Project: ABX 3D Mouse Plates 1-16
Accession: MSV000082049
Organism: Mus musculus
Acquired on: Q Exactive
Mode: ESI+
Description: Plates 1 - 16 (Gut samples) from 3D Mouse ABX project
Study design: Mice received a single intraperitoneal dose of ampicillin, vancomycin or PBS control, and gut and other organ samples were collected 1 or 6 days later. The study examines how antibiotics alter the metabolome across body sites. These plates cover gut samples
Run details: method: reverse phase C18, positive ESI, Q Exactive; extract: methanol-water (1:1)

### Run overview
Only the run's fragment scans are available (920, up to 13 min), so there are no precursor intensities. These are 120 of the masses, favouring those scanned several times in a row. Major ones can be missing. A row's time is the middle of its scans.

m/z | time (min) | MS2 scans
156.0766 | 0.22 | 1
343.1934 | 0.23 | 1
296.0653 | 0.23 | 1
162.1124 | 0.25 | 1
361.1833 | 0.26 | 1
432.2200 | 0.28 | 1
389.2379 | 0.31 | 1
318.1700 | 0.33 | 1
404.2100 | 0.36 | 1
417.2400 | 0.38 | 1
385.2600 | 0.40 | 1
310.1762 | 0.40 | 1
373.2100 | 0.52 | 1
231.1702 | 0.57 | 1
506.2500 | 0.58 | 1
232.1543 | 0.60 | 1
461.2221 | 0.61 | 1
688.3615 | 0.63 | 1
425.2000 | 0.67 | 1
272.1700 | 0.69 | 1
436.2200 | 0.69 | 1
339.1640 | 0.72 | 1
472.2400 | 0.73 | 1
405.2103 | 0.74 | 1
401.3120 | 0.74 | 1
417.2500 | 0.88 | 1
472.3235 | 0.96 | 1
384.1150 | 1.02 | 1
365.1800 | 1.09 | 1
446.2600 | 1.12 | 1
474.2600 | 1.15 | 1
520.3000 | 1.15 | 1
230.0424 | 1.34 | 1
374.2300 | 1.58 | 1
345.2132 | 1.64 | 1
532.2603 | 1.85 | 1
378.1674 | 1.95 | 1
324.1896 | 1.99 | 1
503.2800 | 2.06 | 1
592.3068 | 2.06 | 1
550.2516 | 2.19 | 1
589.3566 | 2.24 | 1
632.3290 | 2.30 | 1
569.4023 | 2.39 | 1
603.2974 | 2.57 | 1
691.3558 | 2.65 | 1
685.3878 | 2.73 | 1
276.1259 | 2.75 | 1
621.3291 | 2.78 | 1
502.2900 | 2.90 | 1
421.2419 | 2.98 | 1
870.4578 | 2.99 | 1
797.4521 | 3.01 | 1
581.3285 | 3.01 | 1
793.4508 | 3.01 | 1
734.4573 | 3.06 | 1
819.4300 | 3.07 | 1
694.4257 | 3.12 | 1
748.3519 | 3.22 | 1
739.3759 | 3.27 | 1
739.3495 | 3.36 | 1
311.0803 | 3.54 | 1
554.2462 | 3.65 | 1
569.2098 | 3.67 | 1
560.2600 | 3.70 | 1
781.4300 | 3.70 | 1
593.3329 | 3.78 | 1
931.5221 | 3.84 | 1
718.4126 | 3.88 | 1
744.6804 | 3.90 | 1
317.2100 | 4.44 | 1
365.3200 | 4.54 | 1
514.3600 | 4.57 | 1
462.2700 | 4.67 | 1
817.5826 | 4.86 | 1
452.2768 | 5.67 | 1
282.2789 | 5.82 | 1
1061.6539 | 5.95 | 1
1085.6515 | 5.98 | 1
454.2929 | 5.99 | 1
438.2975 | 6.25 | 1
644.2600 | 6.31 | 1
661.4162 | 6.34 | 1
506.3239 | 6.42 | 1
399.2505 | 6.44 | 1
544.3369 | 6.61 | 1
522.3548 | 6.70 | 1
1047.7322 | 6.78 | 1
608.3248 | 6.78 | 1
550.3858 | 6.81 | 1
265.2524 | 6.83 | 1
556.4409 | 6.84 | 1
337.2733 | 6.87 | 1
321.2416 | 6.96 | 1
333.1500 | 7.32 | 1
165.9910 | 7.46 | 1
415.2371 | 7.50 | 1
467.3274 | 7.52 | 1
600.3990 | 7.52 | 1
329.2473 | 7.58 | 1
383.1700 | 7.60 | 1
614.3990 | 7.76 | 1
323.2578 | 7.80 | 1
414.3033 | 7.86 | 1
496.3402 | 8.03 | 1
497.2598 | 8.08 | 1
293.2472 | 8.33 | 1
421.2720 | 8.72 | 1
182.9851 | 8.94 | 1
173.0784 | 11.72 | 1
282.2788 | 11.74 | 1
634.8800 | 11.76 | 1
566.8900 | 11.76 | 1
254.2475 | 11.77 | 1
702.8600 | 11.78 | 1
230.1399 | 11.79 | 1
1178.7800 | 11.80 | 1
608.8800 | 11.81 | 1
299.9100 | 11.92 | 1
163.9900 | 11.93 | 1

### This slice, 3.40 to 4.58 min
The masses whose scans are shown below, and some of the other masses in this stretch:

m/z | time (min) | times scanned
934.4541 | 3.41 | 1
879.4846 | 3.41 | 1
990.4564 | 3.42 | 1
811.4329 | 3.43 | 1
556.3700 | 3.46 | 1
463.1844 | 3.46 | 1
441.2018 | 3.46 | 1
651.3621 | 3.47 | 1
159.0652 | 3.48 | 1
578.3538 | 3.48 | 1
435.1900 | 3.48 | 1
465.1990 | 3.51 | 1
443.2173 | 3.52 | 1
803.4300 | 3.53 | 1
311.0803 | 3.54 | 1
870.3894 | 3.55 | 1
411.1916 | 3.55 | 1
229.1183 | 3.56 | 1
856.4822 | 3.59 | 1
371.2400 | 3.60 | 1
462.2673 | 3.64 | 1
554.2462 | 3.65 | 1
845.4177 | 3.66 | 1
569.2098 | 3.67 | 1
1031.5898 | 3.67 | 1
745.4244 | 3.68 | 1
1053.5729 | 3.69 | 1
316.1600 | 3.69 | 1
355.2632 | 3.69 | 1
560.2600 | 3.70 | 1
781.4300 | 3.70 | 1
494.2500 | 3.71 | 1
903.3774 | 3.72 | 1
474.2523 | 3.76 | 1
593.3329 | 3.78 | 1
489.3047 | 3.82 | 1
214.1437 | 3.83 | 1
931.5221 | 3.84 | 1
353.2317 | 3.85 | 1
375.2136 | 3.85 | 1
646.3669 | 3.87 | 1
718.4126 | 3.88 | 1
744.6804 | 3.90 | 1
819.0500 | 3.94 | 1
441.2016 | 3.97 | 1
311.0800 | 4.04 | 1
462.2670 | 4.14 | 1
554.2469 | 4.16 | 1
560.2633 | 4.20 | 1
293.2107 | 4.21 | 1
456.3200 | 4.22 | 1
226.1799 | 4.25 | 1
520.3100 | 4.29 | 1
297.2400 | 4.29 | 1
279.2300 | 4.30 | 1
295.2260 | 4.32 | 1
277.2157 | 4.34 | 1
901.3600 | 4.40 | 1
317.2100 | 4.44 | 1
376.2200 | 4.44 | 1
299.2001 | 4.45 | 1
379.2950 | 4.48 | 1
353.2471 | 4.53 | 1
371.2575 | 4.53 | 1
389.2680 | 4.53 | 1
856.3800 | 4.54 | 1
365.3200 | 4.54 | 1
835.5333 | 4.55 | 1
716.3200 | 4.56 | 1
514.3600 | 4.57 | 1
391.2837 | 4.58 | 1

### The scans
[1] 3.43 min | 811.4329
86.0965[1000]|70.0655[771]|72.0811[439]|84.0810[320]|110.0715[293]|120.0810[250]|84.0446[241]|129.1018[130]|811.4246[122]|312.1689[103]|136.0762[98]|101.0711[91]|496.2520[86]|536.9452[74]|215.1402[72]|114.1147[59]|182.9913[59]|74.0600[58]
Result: Ion C38H60N8NaO10+, likely [M+Na]+ of C38H60N8O10; structure open. (p = 0.90). Class: Polypeptides. Another ion of the same compound would help confirm this.
Peak assignments:
  811.4246 C38H60N8NaO10+ precursor
  312.1689 C16H23N3NaO2+
  215.1402 C13H20NaO+
  136.0762 C8H10NO+
  120.0810 C8H10N+
  110.0715 C5H8N3+
  101.0711 C4H9N2O+
  86.0965 C5H12N+
  84.0810 C5H10N+
  84.0446 C4H6NO+
  74.0600 C3H8NO+
  72.0811 C4H10N+
  70.0655 C4H8N+

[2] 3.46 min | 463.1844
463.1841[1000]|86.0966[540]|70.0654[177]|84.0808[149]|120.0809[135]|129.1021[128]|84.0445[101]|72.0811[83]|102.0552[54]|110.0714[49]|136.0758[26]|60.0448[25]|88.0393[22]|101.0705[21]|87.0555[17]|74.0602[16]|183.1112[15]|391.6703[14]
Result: Tentatively Diferuloyl putrescine, COc1cc(C=CC(=O)NCCCCNC(=O)C=Cc2ccc(O)c(OC)c2)ccc1O (C24H28N2O6, [M+Na]+). (p = 0.65). Class: Cinnamic acids and derivatives.
Peak assignments:
  463.1841 C24H28N2NaO6+ precursor
  136.0758 C8H10NO+
  120.0809 C8H10N+
  102.0552 C4H8NO2+
  88.0393 C3H6NO2+
  86.0966 C5H12N+
  84.0808 C5H10N+
  84.0445 C4H6NO+
  72.0811 C4H10N+
  70.0654 C4H8N+
  60.0448 C2H6NO+
Structure candidates for C24H28N2O6 [M+Na]+, most likely first:
  Diferuloyl putrescine, COc1cc(C=CC(=O)NCCCCNC(=O)C=Cc2ccc(O)c(OC)c2)ccc1O, p=65%
  COc1ccc(C=CC(=O)NCCCCNC(=O)C=Cc2ccc(OC)c(O)c2)cc1O, p=5%
  none of these, p=30%

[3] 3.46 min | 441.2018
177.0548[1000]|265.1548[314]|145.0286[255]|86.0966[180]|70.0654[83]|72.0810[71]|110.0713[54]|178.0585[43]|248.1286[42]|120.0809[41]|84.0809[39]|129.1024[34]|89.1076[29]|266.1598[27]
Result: Comes out with scan 2, and together they fit one molecule, C24H28N2O6, as [M+Na]+ there and [M+H]+ here. Tentative: Diferuloyl putrescine (C24H28N2O6, [M+H]+), COc1cc(C=CC(=O)NCCCCNC(=O)C=Cc2ccc(O)c(OC)c2)ccc1O, or a close isomer. Belongs to Phenols.
Peak assignments:
  265.1548 C14H21N2O3+
  248.1286 C14H18NO3+
  177.0548 C10H9O3+
  145.0286 C9H5O2+

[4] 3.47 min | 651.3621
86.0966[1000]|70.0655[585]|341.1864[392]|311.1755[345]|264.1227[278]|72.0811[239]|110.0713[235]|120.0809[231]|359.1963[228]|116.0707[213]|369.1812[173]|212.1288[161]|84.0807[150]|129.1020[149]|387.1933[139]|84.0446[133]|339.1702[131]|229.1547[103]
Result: Ion formula probably C32H51N4O10+. (p = 0.64).
Peak assignments:
  387.1933 C21H27N2O5+
  369.1812 C21H25N2O4+
  359.1963 C20H27N2O4+
  341.1864 C20H25N2O3+
  339.1702 C20H23N2O3+
  311.1755 C19H23N2O2+
  264.1227 C14H18NO4+
  229.1547 C11H21N2O3+
  212.1288 C11H18NO3+
  120.0809 C8H10N+
  116.0707 C5H10NO2+
  110.0713 C5H8N3+
  86.0966 C5H12N+
  84.0807 C5H10N+
  84.0446 C4H6NO+
  72.0811 C4H10N+
  70.0655 C4H8N+

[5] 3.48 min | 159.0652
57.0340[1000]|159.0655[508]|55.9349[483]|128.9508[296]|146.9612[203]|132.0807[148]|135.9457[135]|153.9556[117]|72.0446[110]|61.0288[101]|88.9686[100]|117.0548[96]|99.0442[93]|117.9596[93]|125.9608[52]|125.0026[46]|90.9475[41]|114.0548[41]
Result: Ion formula probably C7H11O4+.

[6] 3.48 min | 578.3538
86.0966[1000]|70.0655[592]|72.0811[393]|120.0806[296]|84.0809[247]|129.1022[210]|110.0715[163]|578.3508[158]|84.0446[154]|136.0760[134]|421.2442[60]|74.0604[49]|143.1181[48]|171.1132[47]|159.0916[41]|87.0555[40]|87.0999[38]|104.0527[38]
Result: Ion C27H49N5NaO7+, likely [M+Na]+ of C27H49N5O7; structure open. (p = 0.89). Class: Polypeptides. Another ion of the same compound would help confirm this.
Peak assignments:
  578.3508 C27H49N5NaO7+ precursor
  421.2442 C21H33N4O5+
  171.1132 C8H15N2O2+
  159.0916 C10H11N2+
  143.1181 C7H15N2O+
  136.0760 C8H10NO+
  120.0806 C8H10N+
  110.0715 C5H8N3+
  86.0966 C5H12N+
  84.0809 C5H10N+
  84.0446 C4H6NO+
  74.0604 C3H8NO+
  72.0811 C4H10N+
  70.0655 C4H8N+

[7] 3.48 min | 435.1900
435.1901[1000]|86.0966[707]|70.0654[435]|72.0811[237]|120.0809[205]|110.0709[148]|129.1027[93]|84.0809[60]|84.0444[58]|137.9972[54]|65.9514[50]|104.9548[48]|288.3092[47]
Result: Ion C23H28N2NaO5+, likely [M+Na]+ of C23H28N2O5; structure open. Another ion of the same compound would help confirm this. (p = 0.75).
Peak assignments:
  435.1901 C23H28N2NaO5+ precursor
  120.0809 C8H10N+
  86.0966 C5H12N+
  84.0809 C5H10N+
  84.0444 C4H6NO+
  72.0811 C4H10N+
  70.0654 C4H8N+

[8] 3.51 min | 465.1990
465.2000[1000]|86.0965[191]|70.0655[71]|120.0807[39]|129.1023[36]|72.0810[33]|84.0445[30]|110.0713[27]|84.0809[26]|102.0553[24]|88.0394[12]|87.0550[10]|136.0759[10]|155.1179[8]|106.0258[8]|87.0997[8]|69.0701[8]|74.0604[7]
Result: Ion C24H30N2NaO6+, likely [M+Na]+ of C24H30N2O6; structure open. (p = 0.86). Class: Cinnamic acids and derivatives. Another ion of the same compound would help confirm this.
Peak assignments:
  465.2000 C24H30N2NaO6+ precursor
  155.1179 C8H15N2O+
  136.0759 C8H10NO+
  120.0807 C8H10N+
  106.0258 C4H5NNaO+
  102.0553 C4H8NO2+
  88.0394 C3H6NO2+
  87.0550 C3H7N2O+
  86.0965 C5H12N+
  84.0809 C5H10N+
  84.0445 C4H6NO+
  72.0810 C4H10N+
  70.0655 C4H8N+

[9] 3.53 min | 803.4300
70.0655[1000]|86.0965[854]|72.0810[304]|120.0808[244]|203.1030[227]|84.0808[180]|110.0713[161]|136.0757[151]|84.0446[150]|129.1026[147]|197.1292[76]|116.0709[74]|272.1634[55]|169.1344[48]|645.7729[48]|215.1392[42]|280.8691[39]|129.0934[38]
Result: Small ions: 136.0757 C8H10NO+, 120.0808 C8H10N+, 116.0709 C5H10NO2+, 110.0713 C5H8N3+, 86.0965 C5H12N+, 84.0808 C5H10N+, 84.0446 C4H6NO+, 72.0810 C4H10N+, 70.0655 C4H8N+.

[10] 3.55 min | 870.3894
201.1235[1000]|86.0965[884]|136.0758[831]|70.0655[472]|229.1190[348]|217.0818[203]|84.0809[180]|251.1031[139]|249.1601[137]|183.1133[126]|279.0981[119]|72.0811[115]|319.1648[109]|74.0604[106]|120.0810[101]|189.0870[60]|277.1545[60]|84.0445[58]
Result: Ion formula probably C38H60N7O14S+. (p = 0.65).
Peak assignments:
  319.1648 C17H23N2O4+
  277.1545 C15H21N2O3+
  249.1601 C14H21N2O2+
  217.0818 C8H13N2O5+
  201.1235 C9H17N2O3+
  189.0870 C7H13N2O4+
  183.1133 C9H15N2O2+
  136.0758 C8H10NO+
  120.0810 C8H10N+
  86.0965 C5H12N+
  84.0809 C5H10N+
  84.0445 C4H6NO+
  74.0604 C3H8NO+
  72.0811 C4H10N+
  70.0655 C4H8N+

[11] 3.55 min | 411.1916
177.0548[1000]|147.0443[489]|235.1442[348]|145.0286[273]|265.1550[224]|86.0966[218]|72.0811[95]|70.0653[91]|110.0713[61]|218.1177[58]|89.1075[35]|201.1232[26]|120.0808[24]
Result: Likely COc1cc(C=CC(=O)NCCCCNC(=O)C=Cc2ccc(O)cc2)ccc1O (C23H26N2O5, [M+H]+). (p = 0.71). Class: Cinnamic acids and derivatives.
Peak assignments:
  265.1550 C14H21N2O3+
  235.1442 C13H19N2O2+
  218.1177 C13H16NO2+
  177.0548 C10H9O3+ feruloyl acylium
  147.0443 C9H7O2+ coumaroyl acylium
  145.0286 C9H5O2+
  86.0966 C5H12N+
  72.0811 C4H10N+
  70.0653 C4H8N+
Structure candidates for C23H26N2O5 [M+H]+, most likely first:
  COc1cc(C=CC(=O)NCCCCNC(=O)C=Cc2ccc(O)cc2)ccc1O, p=71%
  Coumaroyl feruloylputrescine, COc1cc(C=CC(=O)N(CCCCN)C(=O)C=Cc2ccc(O)cc2)ccc1O, p=4%
  none of these, p=25%

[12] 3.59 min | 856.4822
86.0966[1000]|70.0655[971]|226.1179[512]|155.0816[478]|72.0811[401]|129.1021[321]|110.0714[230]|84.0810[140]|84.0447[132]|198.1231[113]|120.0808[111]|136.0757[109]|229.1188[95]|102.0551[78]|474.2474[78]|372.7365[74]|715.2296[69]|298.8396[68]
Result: Small ions: 155.0816 C7H11N2O2+, 136.0757 C8H10NO+, 120.0808 C8H10N+, 110.0714 C5H8N3+, 102.0551 C4H8NO2+, 86.0966 C5H12N+, 84.0810 C5H10N+, 84.0447 C4H6NO+, 72.0811 C4H10N+, 70.0655 C4H8N+.

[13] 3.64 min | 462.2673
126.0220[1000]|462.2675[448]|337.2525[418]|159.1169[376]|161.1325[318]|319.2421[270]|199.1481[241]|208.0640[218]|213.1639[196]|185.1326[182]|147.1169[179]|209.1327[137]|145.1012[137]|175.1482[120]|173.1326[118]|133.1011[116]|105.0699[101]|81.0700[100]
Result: Ion formula probably C26H40NO4S+. (p = 0.64).
Peak assignments:
  462.2675 C26H40NO4S+ precursor
  337.2525 C24H33O+
  319.2421 C24H31+
  213.1639 C16H21+
  209.1327 C16H17+
  208.0640 C7H14NO4S+
  199.1481 C15H19+
  185.1326 C14H17+
  175.1482 C13H19+
  173.1326 C13H17+
  161.1325 C12H17+
  159.1169 C12H15+
  147.1169 C11H15+
  145.1012 C11H13+
  133.1011 C10H13+
  126.0220 C2H8NO3S+
  105.0699 C8H9+
  81.0700 C6H9+

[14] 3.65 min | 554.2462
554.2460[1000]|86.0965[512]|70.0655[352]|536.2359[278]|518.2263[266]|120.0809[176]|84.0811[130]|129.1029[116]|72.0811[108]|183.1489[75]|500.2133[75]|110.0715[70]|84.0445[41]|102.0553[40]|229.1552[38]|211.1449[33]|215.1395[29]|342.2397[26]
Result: Mass differences fit H2O to 536.2359, 2 H2O to 518.2263. Small ions: 120.0809 C8H10N+, 110.0715 C5H8N3+, 102.0553 C4H8NO2+, 86.0965 C5H12N+, 84.0811 C5H10N+, 84.0445 C4H6NO+, 72.0811 C4H10N+, 70.0655 C4H8N+. Candidate ion formulas, none certain: C27H37N3NaO8+ 0.45.

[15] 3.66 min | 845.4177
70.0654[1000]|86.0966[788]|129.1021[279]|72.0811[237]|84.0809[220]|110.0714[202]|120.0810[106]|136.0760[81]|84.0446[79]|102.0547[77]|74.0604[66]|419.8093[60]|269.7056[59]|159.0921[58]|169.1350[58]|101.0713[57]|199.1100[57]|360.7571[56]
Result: Ion C41H58N8NaO10+, likely [M+Na]+ of C41H58N8O10; structure open. Another ion of the same compound would help confirm this. (p = 0.73).
Peak assignments:
  199.1100 C12H16NaO+
  159.0921 C10H11N2+
  136.0760 C8H10NO+
  120.0810 C8H10N+
  110.0714 C5H8N3+
  102.0547 C4H8NO2+
  101.0713 C4H9N2O+
  86.0966 C5H12N+
  84.0809 C5H10N+
  84.0446 C4H6NO+
  74.0604 C3H8NO+
  72.0811 C4H10N+
  70.0654 C4H8N+

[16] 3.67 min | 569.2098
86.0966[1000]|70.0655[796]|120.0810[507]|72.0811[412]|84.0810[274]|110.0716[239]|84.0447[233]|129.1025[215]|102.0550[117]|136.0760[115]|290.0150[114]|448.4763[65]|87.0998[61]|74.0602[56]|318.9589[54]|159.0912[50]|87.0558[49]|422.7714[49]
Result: Small ions: 136.0760 C8H10NO+, 120.0810 C8H10N+, 110.0716 C5H8N3+, 102.0550 C4H8NO2+, 86.0966 C5H12N+, 84.0810 C5H10N+, 84.0447 C4H6NO+, 74.0602 C3H8NO+, 72.0811 C4H10N+, 70.0655 C4H8N+.

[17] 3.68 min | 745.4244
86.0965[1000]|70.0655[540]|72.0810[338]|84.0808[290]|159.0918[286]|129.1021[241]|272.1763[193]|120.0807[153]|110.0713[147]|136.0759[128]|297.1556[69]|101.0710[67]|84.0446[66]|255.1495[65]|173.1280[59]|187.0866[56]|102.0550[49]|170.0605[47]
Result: Ion formula probably C36H57N8O9+. (p = 0.53).
Peak assignments:
  272.1763 C16H22N3O+
  255.1495 C16H19N2O+
  187.0866 C11H11N2O+
  173.1280 C8H17N2O2+
  170.0605 C11H8NO+
  159.0918 C10H11N2+
  136.0759 C8H10NO+
  120.0807 C8H10N+
  110.0713 C5H8N3+
  102.0550 C4H8NO2+
  101.0710 C4H9N2O+
  86.0965 C5H12N+
  84.0808 C5H10N+
  84.0446 C4H6NO+
  72.0810 C4H10N+
  70.0655 C4H8N+

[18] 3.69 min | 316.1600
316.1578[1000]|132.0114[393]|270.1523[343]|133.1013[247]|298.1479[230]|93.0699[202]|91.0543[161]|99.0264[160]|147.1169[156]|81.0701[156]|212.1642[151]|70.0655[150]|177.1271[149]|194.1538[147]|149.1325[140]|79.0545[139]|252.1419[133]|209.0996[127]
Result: Ion formula probably C15H26NO4S+. (p = 0.79).
Peak assignments:
  316.1578 C15H26NO4S+ precursor
  298.1479 C15H24NO3S+
  270.1523 C14H24NO2S+
  252.1419 C14H22NOS+
  212.1642 C12H22NO2+
  209.0996 C12H17OS+
  194.1538 C12H20NO+
  177.1271 C12H17O+
  149.1325 C11H17+
  147.1169 C11H15+
  133.1013 C10H13+
  132.0114 C4H6NO2S+
  99.0264 C5H7S+
  93.0699 C7H9+
  91.0543 C7H7+
  81.0701 C6H9+
  79.0545 C6H7+
  70.0655 C4H8N+

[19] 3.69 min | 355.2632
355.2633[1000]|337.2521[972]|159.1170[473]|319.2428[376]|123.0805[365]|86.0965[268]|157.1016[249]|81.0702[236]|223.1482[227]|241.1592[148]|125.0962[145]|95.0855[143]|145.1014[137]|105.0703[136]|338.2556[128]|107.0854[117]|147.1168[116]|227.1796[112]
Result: Mass differences fit H2O to 337.2521, 2 H2O to 319.2428. Small ions: 159.1170 C12H15+, 157.1016 C12H13+, 147.1168 C11H15+, 145.1014 C11H13+, 125.0962 C8H13O+, 123.0805 C8H11O+, 107.0854 C8H11+, 105.0703 C8H9+, 95.0855 C7H11+, 86.0965 C5H12N+, 81.0702 C6H9+.

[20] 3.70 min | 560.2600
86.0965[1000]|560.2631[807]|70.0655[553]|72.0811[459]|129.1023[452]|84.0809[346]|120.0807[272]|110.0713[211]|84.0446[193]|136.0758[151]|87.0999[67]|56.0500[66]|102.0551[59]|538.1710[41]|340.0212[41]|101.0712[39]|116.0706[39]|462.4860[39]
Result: Small ions: 136.0758 C8H10NO+, 120.0807 C8H10N+, 110.0713 C5H8N3+, 102.0551 C4H8NO2+, 86.0965 C5H12N+, 84.0809 C5H10N+, 84.0446 C4H6NO+, 72.0811 C4H10N+, 70.0655 C4H8N+, 56.0500 C3H6N+. Candidate ion formulas, none certain: C28H38N3O9+ 0.17.

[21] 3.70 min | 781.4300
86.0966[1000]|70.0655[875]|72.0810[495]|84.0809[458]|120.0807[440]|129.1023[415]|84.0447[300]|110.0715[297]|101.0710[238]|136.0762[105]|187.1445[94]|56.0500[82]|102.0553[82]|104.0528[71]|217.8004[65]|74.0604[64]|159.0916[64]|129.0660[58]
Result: Small ions: 159.0916 C10H11N2+, 136.0762 C8H10NO+, 129.0660 C5H9N2O2+, 120.0807 C8H10N+, 110.0715 C5H8N3+, 102.0553 C4H8NO2+, 101.0710 C4H9N2O+, 86.0966 C5H12N+, 84.0809 C5H10N+, 84.0447 C4H6NO+, 74.0604 C3H8NO+, 72.0810 C4H10N+, 70.0655 C4H8N+, 56.0500 C3H6N+.

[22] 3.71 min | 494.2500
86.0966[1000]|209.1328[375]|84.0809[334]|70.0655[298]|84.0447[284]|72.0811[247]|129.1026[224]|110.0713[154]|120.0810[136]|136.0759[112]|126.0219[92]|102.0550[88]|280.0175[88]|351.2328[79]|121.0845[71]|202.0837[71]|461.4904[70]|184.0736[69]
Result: Small ions: 136.0759 C8H10NO+, 120.0810 C8H10N+, 110.0713 C5H8N3+, 102.0550 C4H8NO2+, 86.0966 C5H12N+, 84.0809 C5H10N+, 84.0447 C4H6NO+, 72.0811 C4H10N+, 70.0655 C4H8N+.

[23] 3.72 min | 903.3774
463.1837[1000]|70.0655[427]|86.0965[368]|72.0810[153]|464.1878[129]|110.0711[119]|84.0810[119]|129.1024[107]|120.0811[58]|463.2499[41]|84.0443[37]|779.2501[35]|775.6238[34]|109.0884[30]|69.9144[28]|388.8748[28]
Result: Small ions: 120.0811 C8H10N+, 110.0711 C5H8N3+, 86.0965 C5H12N+, 84.0810 C5H10N+, 72.0810 C4H10N+, 70.0655 C4H8N+.

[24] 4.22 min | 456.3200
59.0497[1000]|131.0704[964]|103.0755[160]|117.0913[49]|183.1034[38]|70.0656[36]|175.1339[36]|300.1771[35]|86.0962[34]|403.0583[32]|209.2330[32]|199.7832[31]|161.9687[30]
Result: Small ions: 131.0704 C6H11O3+, 103.0755 C5H11O2+, 59.0497 C3H7O+.

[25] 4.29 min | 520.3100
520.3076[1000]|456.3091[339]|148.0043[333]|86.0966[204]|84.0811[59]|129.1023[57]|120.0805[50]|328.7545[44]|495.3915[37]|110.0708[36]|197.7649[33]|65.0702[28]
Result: Small ions: 120.0805 C8H10N+, 110.0708 C5H8N3+, 86.0966 C5H12N+, 84.0811 C5H10N+.

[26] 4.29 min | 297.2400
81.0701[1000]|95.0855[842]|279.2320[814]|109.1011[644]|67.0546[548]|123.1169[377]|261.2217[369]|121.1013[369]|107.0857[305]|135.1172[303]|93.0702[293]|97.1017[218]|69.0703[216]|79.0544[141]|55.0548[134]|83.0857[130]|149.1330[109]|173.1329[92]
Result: Small ions: 97.1017 C7H13+, 95.0855 C7H11+, 93.0702 C7H9+, 83.0857 C6H11+, 81.0701 C6H9+, 79.0544 C6H7+, 69.0703 C5H9+, 67.0546 C5H7+, 55.0548 C4H7+.

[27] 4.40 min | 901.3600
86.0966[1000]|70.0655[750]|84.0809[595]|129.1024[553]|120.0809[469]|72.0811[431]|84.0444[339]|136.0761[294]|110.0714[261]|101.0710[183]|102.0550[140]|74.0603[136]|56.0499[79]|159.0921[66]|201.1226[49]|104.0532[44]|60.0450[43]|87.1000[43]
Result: Ion formula probably C48H54N4NaO12+. Another ion of the same compound would help confirm this. (p = 0.64).
Peak assignments:
  201.1226 C9H17N2O3+
  159.0921 C10H11N2+
  136.0761 C8H10NO+
  120.0809 C8H10N+
  110.0714 C5H8N3+
  102.0550 C4H8NO2+
  101.0710 C4H9N2O+
  86.0966 C5H12N+
  84.0809 C5H10N+
  84.0444 C4H6NO+
  74.0603 C3H8NO+
  72.0811 C4H10N+
  70.0655 C4H8N+
  60.0450 C2H6NO+
  56.0499 C3H6N+

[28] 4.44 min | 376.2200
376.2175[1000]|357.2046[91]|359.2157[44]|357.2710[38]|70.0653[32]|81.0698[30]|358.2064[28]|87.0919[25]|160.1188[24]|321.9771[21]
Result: Small ions: 87.0919 C4H11N2+, 81.0698 C6H9+, 70.0653 C4H8N+.

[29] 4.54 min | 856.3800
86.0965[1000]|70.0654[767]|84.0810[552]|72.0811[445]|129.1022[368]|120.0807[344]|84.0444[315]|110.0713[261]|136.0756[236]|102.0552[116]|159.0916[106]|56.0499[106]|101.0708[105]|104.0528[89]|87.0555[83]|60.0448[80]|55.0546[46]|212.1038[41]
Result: Small ions: 159.0916 C10H11N2+, 136.0756 C8H10NO+, 120.0807 C8H10N+, 110.0713 C5H8N3+, 102.0552 C4H8NO2+, 101.0708 C4H9N2O+, 87.0555 C3H7N2O+, 86.0965 C5H12N+, 84.0810 C5H10N+, 84.0444 C4H6NO+, 72.0811 C4H10N+, 70.0654 C4H8N+, 60.0448 C2H6NO+, 56.0499 C3H6N+.

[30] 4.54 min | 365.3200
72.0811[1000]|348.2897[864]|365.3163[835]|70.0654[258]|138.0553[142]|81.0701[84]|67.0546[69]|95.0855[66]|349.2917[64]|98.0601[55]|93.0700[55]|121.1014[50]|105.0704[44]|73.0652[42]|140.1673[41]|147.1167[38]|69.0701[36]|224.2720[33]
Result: Small ions: 138.0553 C7H8NO2+, 121.1014 C9H13+, 98.0601 C5H8NO+, 95.0855 C7H11+, 93.0700 C7H9+, 81.0701 C6H9+, 72.0811 C4H10N+, 70.0654 C4H8N+, 67.0546 C5H7+.

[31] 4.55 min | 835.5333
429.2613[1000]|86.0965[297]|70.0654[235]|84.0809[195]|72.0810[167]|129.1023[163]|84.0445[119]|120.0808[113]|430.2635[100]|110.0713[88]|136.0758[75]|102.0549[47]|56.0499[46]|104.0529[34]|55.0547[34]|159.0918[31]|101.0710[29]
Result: Small ions: 136.0758 C8H10NO+, 120.0808 C8H10N+, 110.0713 C5H8N3+, 86.0965 C5H12N+, 84.0809 C5H10N+, 84.0445 C4H6NO+, 72.0810 C4H10N+, 70.0654 C4H8N+.

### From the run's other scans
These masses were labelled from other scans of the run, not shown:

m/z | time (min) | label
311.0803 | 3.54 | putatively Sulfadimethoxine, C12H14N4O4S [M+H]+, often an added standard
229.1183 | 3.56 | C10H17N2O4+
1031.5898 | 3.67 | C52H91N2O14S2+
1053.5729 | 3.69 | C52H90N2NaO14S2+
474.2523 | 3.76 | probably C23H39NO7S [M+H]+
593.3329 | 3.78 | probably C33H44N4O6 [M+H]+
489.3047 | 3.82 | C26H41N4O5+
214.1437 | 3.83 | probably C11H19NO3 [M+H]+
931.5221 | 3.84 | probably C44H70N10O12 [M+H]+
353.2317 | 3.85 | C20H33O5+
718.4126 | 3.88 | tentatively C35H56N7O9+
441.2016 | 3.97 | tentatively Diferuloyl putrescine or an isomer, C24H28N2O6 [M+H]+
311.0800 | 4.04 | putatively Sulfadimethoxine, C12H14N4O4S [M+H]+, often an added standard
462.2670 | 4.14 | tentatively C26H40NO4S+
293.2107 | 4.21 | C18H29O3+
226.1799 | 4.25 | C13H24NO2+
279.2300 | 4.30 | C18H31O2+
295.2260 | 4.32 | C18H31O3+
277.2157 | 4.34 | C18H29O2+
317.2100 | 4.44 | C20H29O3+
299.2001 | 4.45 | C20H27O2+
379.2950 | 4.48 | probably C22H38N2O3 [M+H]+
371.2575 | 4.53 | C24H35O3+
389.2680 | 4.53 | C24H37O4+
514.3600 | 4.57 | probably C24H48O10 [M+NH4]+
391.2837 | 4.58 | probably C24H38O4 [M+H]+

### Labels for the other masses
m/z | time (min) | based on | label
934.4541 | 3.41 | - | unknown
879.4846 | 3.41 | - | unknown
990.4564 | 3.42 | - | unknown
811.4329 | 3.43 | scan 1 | probably C38H60N8O10 [M+Na]+
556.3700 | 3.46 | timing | probably [M+H]+ of the molecule that gives 578.3538 (C27H49N5O7)
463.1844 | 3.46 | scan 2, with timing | probably [M+Na]+ of the molecule that gives 441.2018 (tentatively Diferuloyl putrescine or an isomer)
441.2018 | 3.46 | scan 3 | tentatively Diferuloyl putrescine or an isomer, C24H28N2O6 [M+H]+
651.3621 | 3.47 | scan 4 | tentatively C32H51N4O10+
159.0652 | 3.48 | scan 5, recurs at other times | tentatively C7H11O4+ (perhaps background, or a peak's tail)
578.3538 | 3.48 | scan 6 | probably C27H49N5O7 [M+Na]+
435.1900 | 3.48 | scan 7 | probably C23H28N2O5 [M+Na]+
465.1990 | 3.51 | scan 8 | probably C24H30N2O6 [M+Na]+
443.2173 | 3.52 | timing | probably [M+H]+ of the molecule that gives 465.1990 (C24H30N2O6)
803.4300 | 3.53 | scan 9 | unknown
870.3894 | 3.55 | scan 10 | tentatively C38H60N7O14S+
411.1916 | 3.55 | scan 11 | likely COc1cc(C=CC(=O)NCCCCNC(=O)C=Cc2ccc(O)cc2)ccc1O, C23H26N2O5 [M+H]+
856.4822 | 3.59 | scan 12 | unknown
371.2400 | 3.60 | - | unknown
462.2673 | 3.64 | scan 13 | tentatively C26H40NO4S+
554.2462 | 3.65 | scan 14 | unknown
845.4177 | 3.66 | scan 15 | probably C41H58N8O10 [M+Na]+
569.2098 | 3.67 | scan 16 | unknown
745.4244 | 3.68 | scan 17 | tentatively C36H57N8O9+
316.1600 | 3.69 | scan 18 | tentatively C15H26NO4S+
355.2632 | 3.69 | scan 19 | unknown
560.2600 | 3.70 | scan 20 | unknown
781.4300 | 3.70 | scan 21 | unknown
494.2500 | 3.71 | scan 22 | unknown
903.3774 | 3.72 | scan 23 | unknown
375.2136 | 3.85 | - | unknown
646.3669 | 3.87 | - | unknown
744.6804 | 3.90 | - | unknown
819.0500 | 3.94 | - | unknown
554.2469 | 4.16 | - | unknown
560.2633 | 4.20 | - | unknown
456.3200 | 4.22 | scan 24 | unknown
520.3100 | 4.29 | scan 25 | unknown
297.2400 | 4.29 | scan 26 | unknown
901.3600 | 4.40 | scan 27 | tentatively C48H54N4NaO12+
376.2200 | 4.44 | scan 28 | unknown
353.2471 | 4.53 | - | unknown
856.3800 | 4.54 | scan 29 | unknown
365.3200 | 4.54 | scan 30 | unknown
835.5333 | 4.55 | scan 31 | unknown
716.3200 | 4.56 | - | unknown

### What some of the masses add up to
- At 3.46 min, 2 masses probably come from one molecule, tentatively Diferuloyl putrescine or an isomer (C24H28N2O6): 441.2018 [M+H]+ and 463.1844 [M+Na]+.
- At 3.48 min, 2 masses probably come from one molecule, C27H49N5O7: 578.3538 [M+Na]+ and 556.3700 [M+H]+.
- At 3.51 min, 2 masses probably come from one molecule, C24H30N2O6: 465.1990 [M+Na]+ and 443.2173 [M+H]+.